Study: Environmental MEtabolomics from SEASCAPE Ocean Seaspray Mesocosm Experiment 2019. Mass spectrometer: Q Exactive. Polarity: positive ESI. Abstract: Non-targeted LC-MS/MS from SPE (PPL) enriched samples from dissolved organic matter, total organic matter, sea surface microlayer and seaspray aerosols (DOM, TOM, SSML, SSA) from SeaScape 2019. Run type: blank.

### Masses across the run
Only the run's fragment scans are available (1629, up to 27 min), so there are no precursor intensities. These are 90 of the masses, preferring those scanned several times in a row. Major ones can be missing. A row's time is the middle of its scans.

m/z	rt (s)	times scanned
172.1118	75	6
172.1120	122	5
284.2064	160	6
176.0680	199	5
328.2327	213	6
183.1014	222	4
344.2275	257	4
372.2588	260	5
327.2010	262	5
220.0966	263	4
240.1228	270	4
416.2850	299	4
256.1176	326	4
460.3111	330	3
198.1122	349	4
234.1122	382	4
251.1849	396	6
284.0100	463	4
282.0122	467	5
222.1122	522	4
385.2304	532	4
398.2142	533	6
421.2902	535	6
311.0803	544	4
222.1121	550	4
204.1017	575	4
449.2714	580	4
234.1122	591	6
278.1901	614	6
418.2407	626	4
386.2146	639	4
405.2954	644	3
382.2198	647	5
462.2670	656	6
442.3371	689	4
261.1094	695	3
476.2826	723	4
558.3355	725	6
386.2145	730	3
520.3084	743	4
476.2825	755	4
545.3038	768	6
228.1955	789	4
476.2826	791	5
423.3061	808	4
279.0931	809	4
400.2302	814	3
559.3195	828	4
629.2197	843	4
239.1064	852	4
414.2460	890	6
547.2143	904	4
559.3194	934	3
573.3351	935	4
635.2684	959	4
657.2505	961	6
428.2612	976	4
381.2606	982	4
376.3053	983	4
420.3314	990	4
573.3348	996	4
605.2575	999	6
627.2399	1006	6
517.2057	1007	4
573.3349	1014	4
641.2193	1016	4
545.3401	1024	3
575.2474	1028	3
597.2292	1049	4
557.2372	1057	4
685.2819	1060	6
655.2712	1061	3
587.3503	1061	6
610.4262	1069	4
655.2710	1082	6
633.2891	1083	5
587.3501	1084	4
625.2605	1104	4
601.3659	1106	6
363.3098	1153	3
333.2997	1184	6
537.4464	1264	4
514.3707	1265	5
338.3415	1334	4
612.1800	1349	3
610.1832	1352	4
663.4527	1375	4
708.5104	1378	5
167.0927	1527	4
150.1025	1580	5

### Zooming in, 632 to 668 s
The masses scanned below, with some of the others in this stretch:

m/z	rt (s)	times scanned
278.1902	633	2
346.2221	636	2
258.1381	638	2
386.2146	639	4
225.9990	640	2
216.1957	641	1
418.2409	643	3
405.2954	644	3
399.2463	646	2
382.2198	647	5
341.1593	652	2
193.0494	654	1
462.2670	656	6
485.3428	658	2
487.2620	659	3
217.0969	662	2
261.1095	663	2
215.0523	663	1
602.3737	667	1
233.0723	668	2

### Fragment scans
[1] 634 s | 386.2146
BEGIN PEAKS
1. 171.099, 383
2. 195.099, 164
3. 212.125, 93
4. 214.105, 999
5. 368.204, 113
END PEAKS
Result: The ion is best explained as C17H33NNaO7+.
Annotated peaks: m/z 171.099 C7H16NaO3+; m/z 195.099 C9H16NaO3+; m/z 212.125 C9H19NNaO3+; m/z 214.105 C8H17NNaO4+; m/z 368.204 C17H31NNaO6+ (loss of H2O)

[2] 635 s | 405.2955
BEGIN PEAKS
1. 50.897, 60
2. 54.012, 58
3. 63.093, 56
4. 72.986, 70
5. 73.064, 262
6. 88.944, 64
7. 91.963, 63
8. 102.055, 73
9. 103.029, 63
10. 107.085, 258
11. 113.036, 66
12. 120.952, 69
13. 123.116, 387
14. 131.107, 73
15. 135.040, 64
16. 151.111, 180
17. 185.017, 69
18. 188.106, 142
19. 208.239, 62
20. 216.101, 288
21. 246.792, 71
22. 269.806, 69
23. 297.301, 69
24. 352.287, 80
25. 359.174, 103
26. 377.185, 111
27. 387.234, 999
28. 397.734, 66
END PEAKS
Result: Fragments with one fitting formula: 151.111 C10H15O+, 131.107 C7H15O2+, 123.116 C9H15+, 107.085 C8H11+, 102.055 C4H8NO2+, 73.064 C4H9O+.

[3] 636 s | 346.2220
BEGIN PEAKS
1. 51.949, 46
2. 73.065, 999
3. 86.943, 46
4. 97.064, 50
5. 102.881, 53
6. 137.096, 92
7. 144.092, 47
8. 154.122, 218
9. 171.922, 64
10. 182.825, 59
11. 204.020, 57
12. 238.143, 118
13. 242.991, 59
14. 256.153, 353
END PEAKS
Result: Tentative formulas, best first: C17H32NO6+ 0.77. Assuming C17H32NO6+: peaks explained: 256.153 C13H22NO4+, 154.122 C9H16NO+, 137.096 C9H13O+, 97.064 C6H9O+, 73.065 C4H9O+.

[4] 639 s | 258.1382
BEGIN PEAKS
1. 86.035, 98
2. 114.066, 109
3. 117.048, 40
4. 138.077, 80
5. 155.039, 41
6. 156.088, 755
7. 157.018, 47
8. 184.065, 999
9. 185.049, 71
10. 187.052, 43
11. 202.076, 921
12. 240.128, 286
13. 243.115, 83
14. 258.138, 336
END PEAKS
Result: Neutral formula C10H19N5OS ([M+H]+); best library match Terbutrynesulfoxide, SMILES c1(NCC)nc(NC(C)(C)C)nc(S(C)=O)n1.
Annotated peaks: m/z 114.066 C4H8N3O+; m/z 138.077 C5H8N5+; m/z 155.039 C5H7N4S+; m/z 156.088 C5H10N5O+; m/z 157.018 C4H5N4OS+; m/z 184.065 C6H10N5S+ (loss of C4H10O); m/z 185.049 C6H9N4OS+ (*c1nc(NCC)nc(S(C)=O)n1); m/z 202.076 C6H12N5OS+ (*Nc1nc(NCC)nc(S(C)=O)n1); m/z 240.128 C10H18N5S+ (loss of H2O); m/z 258.138 C10H20N5OS+ (precursor)

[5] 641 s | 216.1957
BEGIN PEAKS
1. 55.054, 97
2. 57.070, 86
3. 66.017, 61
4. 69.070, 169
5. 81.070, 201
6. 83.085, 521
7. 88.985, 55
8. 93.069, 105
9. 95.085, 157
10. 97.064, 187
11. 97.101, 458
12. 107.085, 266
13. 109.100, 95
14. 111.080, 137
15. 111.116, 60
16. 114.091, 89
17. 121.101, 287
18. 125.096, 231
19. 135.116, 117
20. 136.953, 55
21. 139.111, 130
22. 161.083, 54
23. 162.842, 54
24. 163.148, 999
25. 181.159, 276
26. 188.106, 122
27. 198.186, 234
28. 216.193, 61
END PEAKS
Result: Ion formula C12H26NO2+; adduct and structure open. Confidence 1.00.
Annotated peaks: m/z 55.054 C4H7+; m/z 57.070 C4H9+; m/z 69.070 C5H9+; m/z 81.070 C6H9+; m/z 83.085 C6H11+; m/z 93.069 C7H9+; m/z 95.085 C7H11+; m/z 97.064 C6H9O+; m/z 97.101 C7H13+; m/z 107.085 C8H11+; m/z 109.100 C8H13+; m/z 111.080 C7H11O+; m/z 111.116 C8H15+; m/z 114.091 C6H12NO+; m/z 121.101 C9H13+; m/z 135.116 C10H15+; m/z 139.111 C9H15O+; m/z 163.148 C12H19+ (loss of 2 H2O + NH3); m/z 181.159 C12H21O+ (loss of H2O + NH3)

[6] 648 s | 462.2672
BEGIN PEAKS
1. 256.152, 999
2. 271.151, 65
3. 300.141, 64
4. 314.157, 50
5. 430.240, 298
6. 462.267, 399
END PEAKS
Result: Losses from the precursor: CH4O to 430.240. Tentative formulas, best first: C20H41NNaO9+ 0.09.

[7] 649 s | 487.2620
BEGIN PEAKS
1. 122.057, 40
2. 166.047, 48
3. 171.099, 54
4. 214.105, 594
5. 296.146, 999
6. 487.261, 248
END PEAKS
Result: Tentative formulas, best first: C21H40N2NaO9+ 0.09.

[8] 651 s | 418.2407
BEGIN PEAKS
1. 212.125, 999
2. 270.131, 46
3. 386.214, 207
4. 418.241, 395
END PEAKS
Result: Losses from the precursor: CH4O to 386.214. Tentative formulas, best first: C18H37NNaO8+ 0.62. If right, neutral C18H37NO8, [M+Na]+. Assuming C18H37NNaO8+: peaks explained: 386.214 C17H33NNaO7+, 270.131 C11H21NNaO5+, 212.125 C9H19NNaO3+.

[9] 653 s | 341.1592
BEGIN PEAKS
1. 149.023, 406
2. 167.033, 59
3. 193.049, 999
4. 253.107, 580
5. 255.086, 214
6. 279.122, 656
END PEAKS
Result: Likely formula C17H24O7 ([M+H]+, ion C17H25O7+). Confidence 0.96. Class: Benzene and substituted derivatives.
Annotated peaks: m/z 149.023 C8H5O3+; m/z 167.033 C8H7O4+; m/z 193.049 C10H9O4+; m/z 253.107 C13H17O5+ (loss of C4H8O2); m/z 255.086 C12H15O6+ (loss of C5H10O); m/z 279.122 C15H19O5+ (loss of C2H6O2)

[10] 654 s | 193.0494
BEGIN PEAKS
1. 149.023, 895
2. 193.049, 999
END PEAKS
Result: Ion formula C10H9O4+; adduct and structure open. Confidence 0.98.
Annotated peaks: m/z 149.023 C8H5O3+ (loss of C2H4O); m/z 193.049 C10H9O4+ (precursor)
Ranked candidates: 14% 4-[(2-hydroxyethoxy)carbonyl]benzoic acid, O=C(O)c1ccc(C(=O)OCCO)cc1 as [M+H-H2O]+; 9% 3,4-dihydro-2,5-benzodioxocine-1,6-dione, O=C1OCCOC(=O)c2ccccc21 as [M+H]+; 7% 3,6-dioxabicyclo[6.3.1]dodeca-1(12),8,10-triene-2,7-dione, O=C1OCCOC(=O)c2cccc1c2 as [M+H]+; 5% 3,6-dioxabicyclo[6.2.2]dodeca-1(10),8,11-triene-2,7-dione, O=C1OCCOC(=O)c2ccc1cc2 as [M+H]+; 65% none of these

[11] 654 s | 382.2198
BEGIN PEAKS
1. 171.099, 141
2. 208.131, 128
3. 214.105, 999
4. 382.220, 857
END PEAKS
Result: Tentative formulas, best first: C18H33NNaO6+ 0.25.

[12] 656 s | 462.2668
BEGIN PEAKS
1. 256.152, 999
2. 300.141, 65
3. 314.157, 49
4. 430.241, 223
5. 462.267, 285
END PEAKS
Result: Ion formula probably C20H41NNaO9+. Another ion of the same compound would help confirm this. Confidence 0.80.
Annotated peaks: m/z 256.152 C11H23NNaO4+; m/z 300.141 C12H23NNaO6+; m/z 314.157 C13H25NNaO6+; m/z 430.241 C19H37NNaO8+ (loss of CH4O); m/z 462.267 C20H41NNaO9+ (precursor)

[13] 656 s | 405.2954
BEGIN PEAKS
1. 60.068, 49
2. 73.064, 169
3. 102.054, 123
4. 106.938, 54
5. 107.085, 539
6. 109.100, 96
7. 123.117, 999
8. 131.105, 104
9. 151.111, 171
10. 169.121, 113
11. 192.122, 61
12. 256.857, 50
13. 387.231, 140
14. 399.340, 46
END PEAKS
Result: Fragments with one fitting formula: 123.117 C9H15+, 107.085 C8H11+, 102.054 C4H8NO2+, 73.064 C4H9O+. Tentative formulas, best first: C20H41N2O6+ 0.32.

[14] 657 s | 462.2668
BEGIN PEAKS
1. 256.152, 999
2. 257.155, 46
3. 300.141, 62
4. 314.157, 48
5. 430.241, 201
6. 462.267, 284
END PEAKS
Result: Ion formula probably C20H41NNaO9+. Another ion of the same compound would help confirm this. Confidence 0.80.
Annotated peaks: m/z 256.152 C11H23NNaO4+; m/z 300.141 C12H23NNaO6+; m/z 314.157 C13H25NNaO6+; m/z 430.241 C19H37NNaO8+ (loss of CH4O); m/z 462.267 C20H41NNaO9+ (precursor)

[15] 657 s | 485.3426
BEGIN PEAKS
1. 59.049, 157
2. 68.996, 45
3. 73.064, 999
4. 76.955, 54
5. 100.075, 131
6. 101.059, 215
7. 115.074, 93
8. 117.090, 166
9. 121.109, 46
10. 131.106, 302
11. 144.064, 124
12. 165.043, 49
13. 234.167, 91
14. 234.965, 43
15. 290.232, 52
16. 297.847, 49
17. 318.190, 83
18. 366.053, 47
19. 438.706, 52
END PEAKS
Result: Fragments with one fitting formula: 131.106 C7H15O2+, 101.059 C5H9O2+, 73.064 C4H9O+, 59.049 C3H7O+.

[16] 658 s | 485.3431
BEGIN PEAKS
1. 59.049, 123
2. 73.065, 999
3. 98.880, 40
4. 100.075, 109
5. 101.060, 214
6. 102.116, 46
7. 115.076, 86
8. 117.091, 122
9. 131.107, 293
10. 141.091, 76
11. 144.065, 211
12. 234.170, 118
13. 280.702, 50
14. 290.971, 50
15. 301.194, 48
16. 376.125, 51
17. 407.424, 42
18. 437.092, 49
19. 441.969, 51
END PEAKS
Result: Fragments with one fitting formula: 144.065 C6H10NO3+, 141.091 C8H13O2+, 131.107 C7H15O2+, 117.091 C6H13O2+, 115.076 C6H11O2+, 101.060 C5H9O2+, 100.075 C5H10NO+, 73.065 C4H9O+, 59.049 C3H7O+. Tentative formulas, best first: C22H49N2O9+ 0.10.

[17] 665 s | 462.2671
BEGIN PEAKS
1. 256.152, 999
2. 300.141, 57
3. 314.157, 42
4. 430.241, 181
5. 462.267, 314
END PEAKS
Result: Ion formula probably C20H41NNaO9+. Another ion of the same compound would help confirm this. Confidence 0.78.
Annotated peaks: m/z 256.152 C11H23NNaO4+; m/z 300.141 C12H23NNaO6+; m/z 314.157 C13H25NNaO6+; m/z 430.241 C19H37NNaO8+ (loss of CH4O); m/z 462.267 C20H41NNaO9+ (precursor)

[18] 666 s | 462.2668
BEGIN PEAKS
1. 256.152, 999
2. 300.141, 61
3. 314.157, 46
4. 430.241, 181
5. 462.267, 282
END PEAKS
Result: Ion formula probably C20H41NNaO9+. Another ion of the same compound would help confirm this. Confidence 0.79.
Annotated peaks: m/z 256.152 C11H23NNaO4+; m/z 300.141 C12H23NNaO6+; m/z 314.157 C13H25NNaO6+; m/z 430.241 C19H37NNaO8+ (loss of CH4O); m/z 462.267 C20H41NNaO9+ (precursor)

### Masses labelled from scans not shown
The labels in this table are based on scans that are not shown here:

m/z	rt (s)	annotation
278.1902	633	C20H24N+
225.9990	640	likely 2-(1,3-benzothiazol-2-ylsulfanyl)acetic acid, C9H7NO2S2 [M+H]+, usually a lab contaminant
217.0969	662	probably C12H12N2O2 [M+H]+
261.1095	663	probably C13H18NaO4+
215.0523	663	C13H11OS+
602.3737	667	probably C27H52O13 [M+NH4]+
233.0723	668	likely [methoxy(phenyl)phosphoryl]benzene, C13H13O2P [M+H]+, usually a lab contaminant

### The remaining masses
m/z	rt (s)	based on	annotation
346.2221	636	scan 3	no label
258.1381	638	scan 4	putatively Terbutrynesulfoxide, C10H19N5OS [M+H]+
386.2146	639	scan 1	C17H33NNaO7+
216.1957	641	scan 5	C12H26NO2+
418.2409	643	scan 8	no label
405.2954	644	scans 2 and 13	no label
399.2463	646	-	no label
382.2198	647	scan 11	no label
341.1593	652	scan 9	probably C17H24O7 [M+H]+
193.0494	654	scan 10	C10H9O4+
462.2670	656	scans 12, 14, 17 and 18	tentatively C20H41NNaO9+
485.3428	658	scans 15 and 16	no label
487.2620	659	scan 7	no label